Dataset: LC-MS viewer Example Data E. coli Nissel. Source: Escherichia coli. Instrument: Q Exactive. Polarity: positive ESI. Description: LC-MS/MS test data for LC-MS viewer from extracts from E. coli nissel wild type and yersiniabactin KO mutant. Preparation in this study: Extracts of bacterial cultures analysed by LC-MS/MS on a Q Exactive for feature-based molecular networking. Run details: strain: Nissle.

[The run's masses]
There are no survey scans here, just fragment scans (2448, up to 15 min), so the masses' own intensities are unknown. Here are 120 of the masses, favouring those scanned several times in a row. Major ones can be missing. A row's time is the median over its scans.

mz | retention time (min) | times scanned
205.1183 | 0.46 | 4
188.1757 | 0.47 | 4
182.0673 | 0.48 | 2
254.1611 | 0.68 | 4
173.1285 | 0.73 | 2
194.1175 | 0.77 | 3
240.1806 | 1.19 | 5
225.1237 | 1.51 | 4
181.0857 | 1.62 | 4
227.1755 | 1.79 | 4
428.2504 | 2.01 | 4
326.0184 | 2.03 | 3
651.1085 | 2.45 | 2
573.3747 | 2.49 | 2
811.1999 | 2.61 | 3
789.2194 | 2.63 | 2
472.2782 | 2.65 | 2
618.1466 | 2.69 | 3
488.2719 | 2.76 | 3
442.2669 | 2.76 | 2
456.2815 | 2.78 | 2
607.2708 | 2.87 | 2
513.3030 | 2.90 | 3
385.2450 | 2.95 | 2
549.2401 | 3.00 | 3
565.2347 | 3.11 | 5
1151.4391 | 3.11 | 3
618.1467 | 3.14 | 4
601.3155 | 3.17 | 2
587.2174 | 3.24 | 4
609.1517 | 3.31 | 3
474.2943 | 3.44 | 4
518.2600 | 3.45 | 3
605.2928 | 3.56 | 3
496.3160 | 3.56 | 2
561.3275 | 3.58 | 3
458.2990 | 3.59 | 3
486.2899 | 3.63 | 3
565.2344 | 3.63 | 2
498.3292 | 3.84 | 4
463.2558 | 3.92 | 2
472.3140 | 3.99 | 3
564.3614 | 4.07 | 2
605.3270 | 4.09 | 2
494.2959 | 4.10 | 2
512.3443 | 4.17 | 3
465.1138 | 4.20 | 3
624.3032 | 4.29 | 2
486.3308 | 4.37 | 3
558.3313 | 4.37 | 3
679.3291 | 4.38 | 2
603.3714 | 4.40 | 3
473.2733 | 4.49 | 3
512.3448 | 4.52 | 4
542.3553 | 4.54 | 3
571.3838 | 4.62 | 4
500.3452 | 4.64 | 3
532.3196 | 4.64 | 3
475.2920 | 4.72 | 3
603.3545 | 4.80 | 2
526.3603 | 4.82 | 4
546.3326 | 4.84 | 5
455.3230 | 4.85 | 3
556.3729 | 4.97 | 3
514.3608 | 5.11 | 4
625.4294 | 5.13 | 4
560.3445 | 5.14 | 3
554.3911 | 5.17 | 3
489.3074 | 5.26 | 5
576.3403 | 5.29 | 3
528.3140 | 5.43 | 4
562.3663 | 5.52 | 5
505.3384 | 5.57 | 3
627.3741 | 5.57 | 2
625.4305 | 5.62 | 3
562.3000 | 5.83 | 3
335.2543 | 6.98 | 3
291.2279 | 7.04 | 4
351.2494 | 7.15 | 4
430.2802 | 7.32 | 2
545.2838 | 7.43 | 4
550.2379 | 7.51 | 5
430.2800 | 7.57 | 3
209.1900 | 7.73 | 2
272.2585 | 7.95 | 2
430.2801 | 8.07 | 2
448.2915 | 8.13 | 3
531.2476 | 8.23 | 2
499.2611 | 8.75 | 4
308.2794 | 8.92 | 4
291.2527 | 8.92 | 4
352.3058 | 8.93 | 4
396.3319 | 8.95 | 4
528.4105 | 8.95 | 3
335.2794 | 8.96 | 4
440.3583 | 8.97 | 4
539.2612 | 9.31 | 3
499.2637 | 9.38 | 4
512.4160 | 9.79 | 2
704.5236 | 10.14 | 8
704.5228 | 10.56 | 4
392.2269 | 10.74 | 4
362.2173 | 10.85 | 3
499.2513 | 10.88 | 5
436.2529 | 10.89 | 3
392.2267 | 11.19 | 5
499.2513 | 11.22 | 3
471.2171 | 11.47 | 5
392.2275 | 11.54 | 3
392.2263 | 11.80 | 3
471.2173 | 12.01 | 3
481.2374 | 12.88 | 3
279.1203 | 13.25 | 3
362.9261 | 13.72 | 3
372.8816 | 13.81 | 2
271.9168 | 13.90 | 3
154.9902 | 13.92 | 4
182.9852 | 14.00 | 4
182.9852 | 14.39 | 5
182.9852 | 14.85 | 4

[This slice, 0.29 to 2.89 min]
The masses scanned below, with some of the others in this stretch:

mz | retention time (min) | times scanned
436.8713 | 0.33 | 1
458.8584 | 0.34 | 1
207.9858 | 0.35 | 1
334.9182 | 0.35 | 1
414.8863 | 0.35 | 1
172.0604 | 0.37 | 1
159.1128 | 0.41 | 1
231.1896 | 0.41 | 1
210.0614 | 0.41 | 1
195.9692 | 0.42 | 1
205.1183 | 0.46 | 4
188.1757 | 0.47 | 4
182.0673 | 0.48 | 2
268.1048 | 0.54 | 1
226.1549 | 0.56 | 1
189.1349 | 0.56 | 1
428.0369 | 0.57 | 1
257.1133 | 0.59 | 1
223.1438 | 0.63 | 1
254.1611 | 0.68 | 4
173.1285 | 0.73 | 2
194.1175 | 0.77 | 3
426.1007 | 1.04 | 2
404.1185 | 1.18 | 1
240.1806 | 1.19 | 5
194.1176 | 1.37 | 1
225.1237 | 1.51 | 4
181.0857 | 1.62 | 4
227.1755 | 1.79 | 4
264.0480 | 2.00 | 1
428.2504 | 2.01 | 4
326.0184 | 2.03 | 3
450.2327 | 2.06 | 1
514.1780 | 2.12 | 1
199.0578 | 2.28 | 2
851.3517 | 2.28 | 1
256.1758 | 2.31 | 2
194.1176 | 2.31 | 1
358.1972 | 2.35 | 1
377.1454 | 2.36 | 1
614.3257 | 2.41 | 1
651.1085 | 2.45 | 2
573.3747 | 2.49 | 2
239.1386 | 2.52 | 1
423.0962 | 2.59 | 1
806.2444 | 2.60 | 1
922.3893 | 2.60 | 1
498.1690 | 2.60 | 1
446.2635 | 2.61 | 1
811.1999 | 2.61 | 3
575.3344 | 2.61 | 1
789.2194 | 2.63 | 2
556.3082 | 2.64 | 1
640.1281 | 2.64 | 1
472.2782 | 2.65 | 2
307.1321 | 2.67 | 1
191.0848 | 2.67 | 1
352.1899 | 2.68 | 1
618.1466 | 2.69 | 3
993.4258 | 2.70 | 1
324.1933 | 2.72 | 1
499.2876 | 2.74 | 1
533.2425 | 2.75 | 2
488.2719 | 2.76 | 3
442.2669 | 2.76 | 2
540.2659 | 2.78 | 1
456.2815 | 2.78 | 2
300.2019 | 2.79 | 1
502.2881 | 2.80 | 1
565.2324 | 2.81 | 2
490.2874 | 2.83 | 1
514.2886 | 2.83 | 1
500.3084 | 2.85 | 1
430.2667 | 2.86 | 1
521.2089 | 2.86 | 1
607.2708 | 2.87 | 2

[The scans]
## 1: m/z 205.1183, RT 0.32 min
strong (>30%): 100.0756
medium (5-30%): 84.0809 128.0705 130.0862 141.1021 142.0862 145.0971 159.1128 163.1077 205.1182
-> Ion C8H17N2O4+, likely [M+H]+ of C8H16N2O4; structure open. Class: Carboxylic acids and derivatives.
Ranked candidates for C8H16N2O4 [M+H]+:
N(6)-acetyl-N(6)-hydroxy-lysine, CC(=O)N(O)CCCCC(N)C(=O)O (34%)
other (66%)

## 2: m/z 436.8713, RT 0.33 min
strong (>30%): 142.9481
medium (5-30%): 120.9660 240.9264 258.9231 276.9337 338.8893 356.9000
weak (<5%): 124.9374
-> Reads as inorganic or metal-containing ion.

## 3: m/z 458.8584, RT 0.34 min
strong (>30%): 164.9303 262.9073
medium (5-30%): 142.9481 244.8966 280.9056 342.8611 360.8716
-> Reads as inorganic or metal-containing ion.

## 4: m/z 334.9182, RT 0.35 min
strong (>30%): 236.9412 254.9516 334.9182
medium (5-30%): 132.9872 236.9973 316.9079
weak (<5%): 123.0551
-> Reads as inorganic or metal-containing ion.

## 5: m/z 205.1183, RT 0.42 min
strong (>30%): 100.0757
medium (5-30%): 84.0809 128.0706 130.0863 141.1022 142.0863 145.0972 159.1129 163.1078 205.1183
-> Peaks explained: 163.1078 C6H15N2O3+, 159.1129 C7H15N2O2+, 142.0863 C7H12NO2+, 130.0863 C6H12NO2+, 100.0757 C5H10NO+, 84.0809 C5H10N+. Ion C8H17N2O4+, likely [M+H]+ of C8H16N2O4; structure open. Class: Carboxylic acids and derivatives.
Ranked candidates for C8H16N2O4 [M+H]+:
N(6)-acetyl-N(6)-hydroxy-lysine, CC(=O)N(O)CCCCC(N)C(=O)O (34%)
other (66%)

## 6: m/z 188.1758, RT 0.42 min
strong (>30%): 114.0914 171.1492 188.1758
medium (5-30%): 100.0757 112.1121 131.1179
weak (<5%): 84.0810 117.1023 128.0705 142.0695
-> Losses: H3N (ammonia) to 171.1492. [M+H]+ of N8-Acetylspermidine (C9H21N3O); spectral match. CC(O)=NCCCCNCCCN. Class: Carboximidic acids and derivatives.

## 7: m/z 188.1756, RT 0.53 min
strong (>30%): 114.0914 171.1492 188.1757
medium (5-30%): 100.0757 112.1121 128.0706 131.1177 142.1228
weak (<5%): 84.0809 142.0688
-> Fragments: 171.1492 C9H19N2O+, 131.1177 C6H15N2O+, 114.0914 C6H12NO+, 112.1121 C7H14N+, 100.0757 C5H10NO+. C9H21N3O, [M+H]+: N8-Acetylspermidine or an isomer (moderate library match). CC(O)=NCCCCNCCCN. Belongs to Organic acids and derivatives / Carboximidic acids and derivatives.

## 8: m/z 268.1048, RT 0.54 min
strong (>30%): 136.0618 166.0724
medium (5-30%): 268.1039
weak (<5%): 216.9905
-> Assigned product ions: 166.0724 C6H8N5O+, 136.0618 C5H6N5+. Ion C10H14N5O4+, likely [M+H]+ of C10H13N5O4; structure open.
Ranked candidates for C10H13N5O4 [M+H]+:
Adenosine, Nc1ncnc2c1ncn2C1OC(CO)C(O)C1O (18%)
2-(6-aminopurin-9-yl)-5-methoxyoxolane-3,4-diol, COC1OC(n2cnc3c(N)ncnc32)C(O)C1O (4%)
2-(hydroxymethyl)-5-(2-imino-1H-purin-9-yl)oxolane-3,4-diol, N=c1nc2c(c[nH]1)ncn2C1OC(CO)C(O)C1O (3%)
other (75%)

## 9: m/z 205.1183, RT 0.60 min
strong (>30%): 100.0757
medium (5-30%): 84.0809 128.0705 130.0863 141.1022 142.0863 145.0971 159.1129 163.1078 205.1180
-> Fragments: 163.1078 C6H15N2O3+, 159.1129 C7H15N2O2+, 100.0757 C5H10NO+, 84.0809 C5H10N+. Ion C8H17N2O4+, likely [M+H]+ of C8H16N2O4; structure open. Class: Carboxylic acids and derivatives.
Ranked candidates for C8H16N2O4 [M+H]+:
N(6)-acetyl-N(6)-hydroxy-lysine, CC(=O)N(O)CCCCC(N)C(=O)O (34%)
other (66%)

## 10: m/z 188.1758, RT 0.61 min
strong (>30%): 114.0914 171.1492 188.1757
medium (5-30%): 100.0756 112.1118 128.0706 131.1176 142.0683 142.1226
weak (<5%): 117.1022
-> Tentative: N8-Acetylspermidine (C9H21N3O, [M+H]+), CC(O)=NCCCCNCCCN, or a close isomer. (Organic acids and derivatives / Carboximidic acids and derivatives)

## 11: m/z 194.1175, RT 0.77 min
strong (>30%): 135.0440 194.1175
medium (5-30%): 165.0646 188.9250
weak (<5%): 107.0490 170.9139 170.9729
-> Composition C11H16NO2+; not identified further. This scan alone may not settle the call.

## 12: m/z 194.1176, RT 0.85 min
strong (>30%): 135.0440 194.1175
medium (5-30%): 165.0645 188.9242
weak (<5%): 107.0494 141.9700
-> Peaks explained: 135.0440 C8H7O2+, 107.0494 C7H7O+. Composition C11H16NO2+; not identified further.

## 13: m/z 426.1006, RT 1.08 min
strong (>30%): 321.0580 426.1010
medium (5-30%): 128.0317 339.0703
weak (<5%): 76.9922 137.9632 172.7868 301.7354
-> Ion C16H21NNaO11+, likely [M+Na]+ of C16H21NO11; structure open.
Ranked candidates for C16H21NO11 [M+Na]+:
O=C(NC(CO)C(=O)O)c1cc(C2OC(CO)C(O)C(O)C2O)cc(O)c1O (27%)
O=C(NC(CO)C(=O)O)c1cc(OC2OC(CO)C(O)C(O)C2O)ccc1O (in silico) (9%)
other (64%)

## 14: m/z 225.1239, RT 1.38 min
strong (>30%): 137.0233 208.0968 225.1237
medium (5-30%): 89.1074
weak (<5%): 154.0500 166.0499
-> Fragments: 208.0968 C11H14NO3+, 137.0233 C7H5O3+, 89.1074 C4H13N2+. Ion C11H17N2O3+, likely [M+H]+ of C11H16N2O3; structure open. Class: Benzene and substituted derivatives.
Ranked candidates for C11H16N2O3 [M+H]+:
N-(4-aminobutyl)-2,5-dihydroxybenzamide, NCCCCNC(=O)c1cc(O)ccc1O (25%)
N-(4-aminobutyl)-2,4-dihydroxybenzamide, NCCCCNC(=O)c1ccc(O)cc1O (in silico) (5%)
Aminochelin, NCCCCNC(=O)c1cccc(O)c1O (4%)
other (66%)

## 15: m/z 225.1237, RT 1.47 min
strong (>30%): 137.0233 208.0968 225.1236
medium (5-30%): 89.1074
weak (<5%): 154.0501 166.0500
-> Fragment formulas: 208.0968 C11H14NO3+, 137.0233 C7H5O3+, 89.1074 C4H13N2+. Ion C11H17N2O3+, likely [M+H]+ of C11H16N2O3; structure open. Class: Benzene and substituted derivatives.
Ranked candidates for C11H16N2O3 [M+H]+:
N-(4-aminobutyl)-2,5-dihydroxybenzamide, NCCCCNC(=O)c1cc(O)ccc1O (25%)
N-(4-aminobutyl)-2,4-dihydroxybenzamide, NCCCCNC(=O)c1ccc(O)cc1O (in silico) (5%)
Aminochelin, NCCCCNC(=O)c1cccc(O)c1O (4%)
other (66%)

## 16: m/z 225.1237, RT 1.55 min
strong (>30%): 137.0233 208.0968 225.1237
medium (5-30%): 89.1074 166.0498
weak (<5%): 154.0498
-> Peaks explained: 208.0968 C11H14NO3+, 166.0498 C8H8NO3+, 137.0233 C7H5O3+, 89.1074 C4H13N2+. Ion C11H17N2O3+, likely [M+H]+ of C11H16N2O3; structure open. Class: Benzene and substituted derivatives.
Ranked candidates for C11H16N2O3 [M+H]+:
N-(4-aminobutyl)-2,5-dihydroxybenzamide, NCCCCNC(=O)c1cc(O)ccc1O (25%)
N-(4-aminobutyl)-2,4-dihydroxybenzamide, NCCCCNC(=O)c1ccc(O)cc1O (in silico) (5%)
Aminochelin, NCCCCNC(=O)c1cccc(O)c1O (4%)
other (66%)

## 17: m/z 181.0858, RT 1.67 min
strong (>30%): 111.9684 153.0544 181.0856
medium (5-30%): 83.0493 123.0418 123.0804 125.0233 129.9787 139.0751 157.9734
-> Peaks explained: 153.0544 C8H9O3+, 125.0233 C6H5O3+. Composition C10H13O3+; not identified further.

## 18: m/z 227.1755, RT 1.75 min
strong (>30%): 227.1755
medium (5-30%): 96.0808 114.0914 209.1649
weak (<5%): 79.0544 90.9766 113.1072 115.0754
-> Assigned ions: 209.1649 C12H21N2O+, 114.0914 C6H12NO+, 96.0808 C6H10N+. Composition C12H23N2O2+; not identified further.

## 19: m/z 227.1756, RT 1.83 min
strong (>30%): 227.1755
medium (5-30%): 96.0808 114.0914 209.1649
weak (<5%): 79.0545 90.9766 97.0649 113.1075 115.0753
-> Composition C12H23N2O2+; not identified further.

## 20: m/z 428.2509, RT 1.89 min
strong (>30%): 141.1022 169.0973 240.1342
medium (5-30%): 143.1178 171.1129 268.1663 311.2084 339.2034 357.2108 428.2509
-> Fragments: 169.0973 C8H13N2O2+, 141.1022 C7H13N2O+. Ion C19H34N5O6+, likely [M+H]+ of C19H33N5O6; structure open. Class: Polypeptides.
Ranked candidates for C19H33N5O6 [M+H]+:
CC(N)C(=O)N1CCCC1C(=O)NC(C)C(=O)NC(C(=O)NC(C)C(=O)O)C(C)C (in silico) (22%)
other (78%)

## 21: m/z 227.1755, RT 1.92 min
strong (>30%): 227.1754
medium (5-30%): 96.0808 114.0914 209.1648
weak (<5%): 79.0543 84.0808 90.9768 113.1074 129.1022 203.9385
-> Fragments: 209.1648 C12H21N2O+, 114.0914 C6H12NO+, 96.0808 C6H10N+. Composition C12H23N2O2+; not identified further.

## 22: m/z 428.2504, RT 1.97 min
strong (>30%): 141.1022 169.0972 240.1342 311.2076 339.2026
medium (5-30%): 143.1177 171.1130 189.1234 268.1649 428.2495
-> Ion C19H34N5O6+, likely [M+H]+ of C19H33N5O6; structure open. Class: Polypeptides.
Ranked candidates for C19H33N5O6 [M+H]+:
CC(N)C(=O)N1CCCC1C(=O)NC(C)C(=O)NC(C(=O)NC(C)C(=O)O)C(C)C (in silico) (22%)
other (78%)

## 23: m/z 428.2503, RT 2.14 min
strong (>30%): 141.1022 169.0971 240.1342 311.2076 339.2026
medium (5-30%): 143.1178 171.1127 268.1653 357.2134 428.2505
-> Fragments: 339.2026 C16H27N4O4+, 311.2076 C15H27N4O3+, 240.1342 C11H18N3O3+, 169.0971 C8H13N2O2+, 143.1178 C7H15N2O+, 141.1022 C7H13N2O+. Ion C19H34N5O6+, likely [M+H]+ of C19H33N5O6; structure open. Class: Polypeptides.
Ranked candidates for C19H33N5O6 [M+H]+:
CC(N)C(=O)N1CCCC1C(=O)NC(C)C(=O)NC(C(=O)NC(C)C(=O)O)C(C)C (in silico) (22%)
other (78%)

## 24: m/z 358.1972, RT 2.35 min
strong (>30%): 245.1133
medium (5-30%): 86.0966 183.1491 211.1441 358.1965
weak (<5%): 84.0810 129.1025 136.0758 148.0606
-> Assigned product ions: 245.1133 C10H17N2O5+, 86.0966 C5H12N+. [M+H]+ of C16H27N3O6; a weak lead is Ile-Pro-Glu, CCC(C)C(N)C(=O)N1CCCC1C(=O)NC(CCC(=O)O)C(=O)O or something close to it.
Ranked candidates for C16H27N3O6 [M+H]+:
Ile-Pro-Glu, CCC(C)C(N)C(=O)N1CCCC1C(=O)NC(CCC(=O)O)C(=O)O (23%)
Leu-Pro-Glu, CC(C)CC(N)C(=O)N1CCCC1C(=O)NC(CCC(=O)O)C(=O)O (17%)
other (60%)

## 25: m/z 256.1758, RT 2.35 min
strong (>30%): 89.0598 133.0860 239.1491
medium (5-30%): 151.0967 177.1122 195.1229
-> Fragments: 239.1491 C10H23O6+, 195.1229 C8H19O5+, 177.1122 C8H17O4+, 151.0967 C6H15O4+, 133.0860 C6H13O3+, 89.0598 C4H9O2+. Best structure, with high confidence: pentaethylene glycol, OCCOCCOCCOCCOCCO (C10H22O6, [M+NH4]+). Class: Organooxygen compounds.
Ranked candidates for C10H22O6 [M+NH4]+:
pentaethylene glycol, OCCOCCOCCOCCOCCO (91%)
other (9%)

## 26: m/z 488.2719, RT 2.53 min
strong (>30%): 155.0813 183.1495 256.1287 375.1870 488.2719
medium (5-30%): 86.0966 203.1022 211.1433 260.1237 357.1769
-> Peaks explained: 375.1870 C15H27N4O7+, 357.1769 C15H25N4O6+, 256.1287 C11H18N3O4+, 203.1022 C8H15N2O4+, 183.1495 C10H19N2O+, 155.0813 C7H11N2O2+. Ion C21H38N5O8+, likely [M+H]+ of C21H37N5O8; structure open. Class: Polypeptides.

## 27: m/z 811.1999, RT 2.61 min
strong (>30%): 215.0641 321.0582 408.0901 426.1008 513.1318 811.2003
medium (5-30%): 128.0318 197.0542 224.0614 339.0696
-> Ion C32H40N2NaO21+, likely [M+Na]+ of C32H40N2O21; structure open. This ion alone may not settle the call.

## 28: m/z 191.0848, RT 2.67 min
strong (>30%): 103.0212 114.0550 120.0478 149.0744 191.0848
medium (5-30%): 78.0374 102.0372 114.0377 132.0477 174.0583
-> Assigned ions: 149.0744 C5H13N2OS+, 132.0477 C5H10NOS+, 120.0478 C4H10NOS+, 114.0550 C5H8NO2+, 103.0212 C4H7OS+, 102.0372 C4H8NS+. Composition C7H15N2O2S+; not identified further. Class: Carboxylic acids and derivatives.

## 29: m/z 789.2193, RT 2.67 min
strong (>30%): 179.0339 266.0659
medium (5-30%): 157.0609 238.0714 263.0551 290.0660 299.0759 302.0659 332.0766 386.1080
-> Comes out with scan 27, and the two masses fit one molecule, C32H40N2O21, as [M+Na]+ there and [M+H]+ here. The ion is then C32H41N2O21+.

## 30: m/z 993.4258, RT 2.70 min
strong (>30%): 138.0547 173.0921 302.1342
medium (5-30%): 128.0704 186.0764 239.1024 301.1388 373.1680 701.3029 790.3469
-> Assigned product ions: 302.1342 C12H20N3O6+, 239.1024 C11H15N2O4+, 186.0764 C8H12NO4+, 173.0921 C7H13N2O3+, 138.0547 C7H8NO2+, 128.0704 C6H10NO2+. [M+H]+ of C40H64N8O21; a weak lead is CC(=O)NC1C(OC2C3COC(O3)C(NC(C)=O)C2OC(C)C(=O)NC(C)C(=O)NC(CCC(=O)NC(CCCC(N)C(=O)O)C(=O)NC(C)C(=O)NC(C)C(=O)O)C(=O)O)OC(CO)C(O)C1O or something close to it. Class: Carboxylic acids and derivatives.
Ranked candidates for C40H64N8O21 [M+H]+:
CC(=O)NC1C(OC2C3COC(O3)C(NC(C)=O)C2OC(C)C(=O)NC(C)C(=O)NC(CCC(=O)NC(CCCC(N)C(=O)O)C(=O)NC(C)C(=O)NC(C)C(=O)O)C(=O)O)OC(CO)C(O)C1O (19%)
other (81%)

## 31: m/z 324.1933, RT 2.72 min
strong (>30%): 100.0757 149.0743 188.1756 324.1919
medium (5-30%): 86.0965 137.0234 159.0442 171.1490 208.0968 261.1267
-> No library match. No formula scored well. Fragments with one fitting formula: 100.0757 C5H10NO+, 86.0965 C5H12N+.

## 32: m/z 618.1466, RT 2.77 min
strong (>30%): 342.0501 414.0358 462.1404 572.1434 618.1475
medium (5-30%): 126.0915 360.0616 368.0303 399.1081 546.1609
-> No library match. Tentative formulas, best first: C20H34N3O15P2+, score 0.25. Fragments with one fitting formula: 126.0915 C7H12NO+.

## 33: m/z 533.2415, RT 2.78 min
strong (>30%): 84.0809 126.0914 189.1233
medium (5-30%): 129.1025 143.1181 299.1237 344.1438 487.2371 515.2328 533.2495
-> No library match. No formula scored well. Losses from the precursor: H2O to 515.2328. Fragments with one fitting formula: 143.1181 C7H15N2O+, 129.1025 C6H13N2O+, 126.0914 C7H12NO+, 84.0809 C5H10N+.

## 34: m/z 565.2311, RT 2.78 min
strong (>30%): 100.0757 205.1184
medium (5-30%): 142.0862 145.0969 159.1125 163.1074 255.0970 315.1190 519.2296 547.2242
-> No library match. Tentative formulas, best first: C34H33N2O6+, score 0.25. Fragments with one fitting formula: 163.1074 C6H15N2O3+, 145.0969 C6H13N2O2+, 142.0862 C7H12NO2+, 100.0757 C5H10NO+.

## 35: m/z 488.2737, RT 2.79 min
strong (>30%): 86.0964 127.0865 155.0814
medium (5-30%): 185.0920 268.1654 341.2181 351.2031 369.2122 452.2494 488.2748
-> Fragment formulas: 369.2122 C17H29N4O5+, 268.1654 C13H22N3O3+, 185.0920 C8H13N2O3+, 155.0814 C7H11N2O2+, 127.0865 C6H11N2O+, 86.0964 C5H12N+. Ion C21H38N5O8+, likely [M+H]+ of C21H37N5O8; structure open. Class: Polypeptides.
Ranked candidates for C21H37N5O8 [M+H]+:
CC(C)CC(NC(=O)C1CCCN1C(=O)CN)C(=O)NC(C(=O)NC(C(=O)O)C(C)O)C(C)O (in silico) (10%)
other (90%)

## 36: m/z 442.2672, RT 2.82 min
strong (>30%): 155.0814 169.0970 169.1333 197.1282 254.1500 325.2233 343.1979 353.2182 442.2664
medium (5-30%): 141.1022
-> Assigned product ions: 343.1979 C15H27N4O5+, 254.1500 C12H20N3O3+, 155.0814 C7H11N2O2+. Ion C20H36N5O6+, likely [M+H]+ of C20H35N5O6; structure open. Class: Polypeptides.
Ranked candidates for C20H35N5O6 [M+H]+:
CC(NC(=O)C(NC(=O)CNC(=O)C1CCCN1C(=O)C(N)C(C)C)C(C)C)C(=O)O (in silico) (16%)
other (84%)

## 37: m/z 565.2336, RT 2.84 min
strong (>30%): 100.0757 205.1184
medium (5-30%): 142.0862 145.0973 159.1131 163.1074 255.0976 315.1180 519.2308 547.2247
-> The precursor loses H2O (water) to 547.2247. [M+H]+ of Aerobactin (C22H36N4O13); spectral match. CC(=O)N(O)CCCCC(NC(=O)CC(O)(CC(=O)NC(CCCCN(O)C(C)=O)C(=O)O)C(=O)O)C(=O)O A positional isomer or stereoisomer could give the same spectrum. Class: Organic acids and derivatives > Carboxylic acids and derivatives.

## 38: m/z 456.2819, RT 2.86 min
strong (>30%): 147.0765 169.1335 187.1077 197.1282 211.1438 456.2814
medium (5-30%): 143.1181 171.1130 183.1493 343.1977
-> Ion C21H38N5O6+, likely [M+H]+ of C21H37N5O6; structure open. Class: Polypeptides. This scan alone may not settle the call.

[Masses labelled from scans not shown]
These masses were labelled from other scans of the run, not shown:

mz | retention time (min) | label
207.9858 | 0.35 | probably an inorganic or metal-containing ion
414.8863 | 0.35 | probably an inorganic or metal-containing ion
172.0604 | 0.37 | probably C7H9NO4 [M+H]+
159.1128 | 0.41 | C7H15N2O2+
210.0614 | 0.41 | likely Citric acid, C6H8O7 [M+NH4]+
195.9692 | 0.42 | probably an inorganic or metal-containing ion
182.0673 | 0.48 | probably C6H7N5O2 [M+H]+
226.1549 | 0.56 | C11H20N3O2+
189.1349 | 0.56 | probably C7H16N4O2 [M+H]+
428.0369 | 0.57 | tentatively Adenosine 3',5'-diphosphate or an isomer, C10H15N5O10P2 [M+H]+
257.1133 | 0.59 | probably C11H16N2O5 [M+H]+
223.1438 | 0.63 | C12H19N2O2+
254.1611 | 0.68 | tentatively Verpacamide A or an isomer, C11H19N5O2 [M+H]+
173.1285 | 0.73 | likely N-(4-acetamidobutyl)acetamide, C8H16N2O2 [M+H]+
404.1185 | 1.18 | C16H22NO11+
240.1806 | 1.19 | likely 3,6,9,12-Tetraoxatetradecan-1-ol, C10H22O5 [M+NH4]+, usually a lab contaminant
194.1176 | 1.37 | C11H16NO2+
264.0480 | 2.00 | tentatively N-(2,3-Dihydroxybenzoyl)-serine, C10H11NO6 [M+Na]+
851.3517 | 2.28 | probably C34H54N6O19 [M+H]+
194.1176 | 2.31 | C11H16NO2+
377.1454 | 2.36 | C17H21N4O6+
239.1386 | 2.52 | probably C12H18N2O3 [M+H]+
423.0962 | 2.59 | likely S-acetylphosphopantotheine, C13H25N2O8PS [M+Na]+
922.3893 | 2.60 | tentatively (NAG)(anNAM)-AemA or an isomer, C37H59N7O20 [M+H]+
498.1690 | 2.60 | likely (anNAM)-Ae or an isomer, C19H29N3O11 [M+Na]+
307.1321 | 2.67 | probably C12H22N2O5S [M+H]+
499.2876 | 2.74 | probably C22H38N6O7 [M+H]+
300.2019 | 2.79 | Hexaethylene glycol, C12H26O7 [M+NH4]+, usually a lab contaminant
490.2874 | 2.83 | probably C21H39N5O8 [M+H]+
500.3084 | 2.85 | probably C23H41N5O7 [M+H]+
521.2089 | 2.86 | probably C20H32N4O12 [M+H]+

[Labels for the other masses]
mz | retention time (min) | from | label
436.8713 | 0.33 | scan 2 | probably an inorganic or metal-containing ion
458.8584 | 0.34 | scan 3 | probably an inorganic or metal-containing ion
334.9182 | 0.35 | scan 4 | probably an inorganic or metal-containing ion
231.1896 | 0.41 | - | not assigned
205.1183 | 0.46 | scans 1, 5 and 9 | probably C8H16N2O4 [M+H]+
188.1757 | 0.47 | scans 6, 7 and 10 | putatively N8-Acetylspermidine, C9H21N3O [M+H]+
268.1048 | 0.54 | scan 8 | probably C10H13N5O4 [M+H]+
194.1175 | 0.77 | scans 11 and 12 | probably C11H16NO2+
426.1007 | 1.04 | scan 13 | probably C16H21NO11 [M+Na]+
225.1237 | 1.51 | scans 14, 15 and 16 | probably C11H16N2O3 [M+H]+
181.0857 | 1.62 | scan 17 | C10H13O3+
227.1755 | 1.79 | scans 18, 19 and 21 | C12H23N2O2+
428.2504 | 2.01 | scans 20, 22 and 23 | probably C19H33N5O6 [M+H]+
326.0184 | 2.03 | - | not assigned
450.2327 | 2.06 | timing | probably [M+Na]+ of the molecule that gives 428.2504 (C19H33N5O6)
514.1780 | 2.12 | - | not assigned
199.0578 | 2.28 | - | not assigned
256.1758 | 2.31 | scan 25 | pentaethylene glycol, C10H22O6 [M+NH4]+, usually a lab contaminant
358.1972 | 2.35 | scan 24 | tentatively Ile-Pro-Glu or an isomer, C16H27N3O6 [M+H]+
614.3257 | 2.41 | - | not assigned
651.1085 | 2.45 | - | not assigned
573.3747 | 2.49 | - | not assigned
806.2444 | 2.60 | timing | probably [M+NH4]+ of the molecule that gives 811.1999 (C32H40N2O21)
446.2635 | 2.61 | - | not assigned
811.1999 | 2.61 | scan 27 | probably C32H40N2O21 [M+Na]+
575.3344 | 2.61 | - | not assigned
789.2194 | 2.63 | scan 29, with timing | probably [M+H]+ of the molecule that gives 811.1999 (C32H40N2O21)
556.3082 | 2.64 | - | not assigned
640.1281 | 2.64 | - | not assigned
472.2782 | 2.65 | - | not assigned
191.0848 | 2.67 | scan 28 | C7H15N2O2S+
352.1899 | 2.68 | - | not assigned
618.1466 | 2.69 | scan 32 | not assigned
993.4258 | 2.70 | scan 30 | tentatively CC(=O)NC1C(OC2C3COC(O3)C(NC(C)=O)C2OC(C)C(=O)NC(C)C(=O)NC(CCC(=O)NC(CCCC(N)C(=O)O)C(=O)NC(C)C(=O)NC(C)C(=O)O)C(=O)O)OC(CO)C(O)C1O or an isomer, C40H64N8O21 [M+H]+
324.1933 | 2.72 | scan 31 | not assigned
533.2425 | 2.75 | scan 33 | not assigned
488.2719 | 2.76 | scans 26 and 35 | probably C21H37N5O8 [M+H]+
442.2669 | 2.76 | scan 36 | probably C20H35N5O6 [M+H]+
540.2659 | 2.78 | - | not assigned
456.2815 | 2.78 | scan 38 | probably C21H37N5O6 [M+H]+
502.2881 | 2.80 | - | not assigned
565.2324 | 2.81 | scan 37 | putatively Aerobactin, C22H36N4O13 [M+H]+
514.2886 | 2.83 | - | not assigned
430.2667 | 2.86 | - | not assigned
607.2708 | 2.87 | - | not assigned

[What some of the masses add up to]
- At 2.01 min, 2 masses probably come from one molecule, C19H33N5O6: 428.2504 [M+H]+ and 450.2327 [M+Na]+.
- At 2.61 min, 3 masses probably come from one molecule, C32H40N2O21: 811.1999 [M+Na]+, 789.2194 [M+H]+ and 806.2444 [M+NH4]+.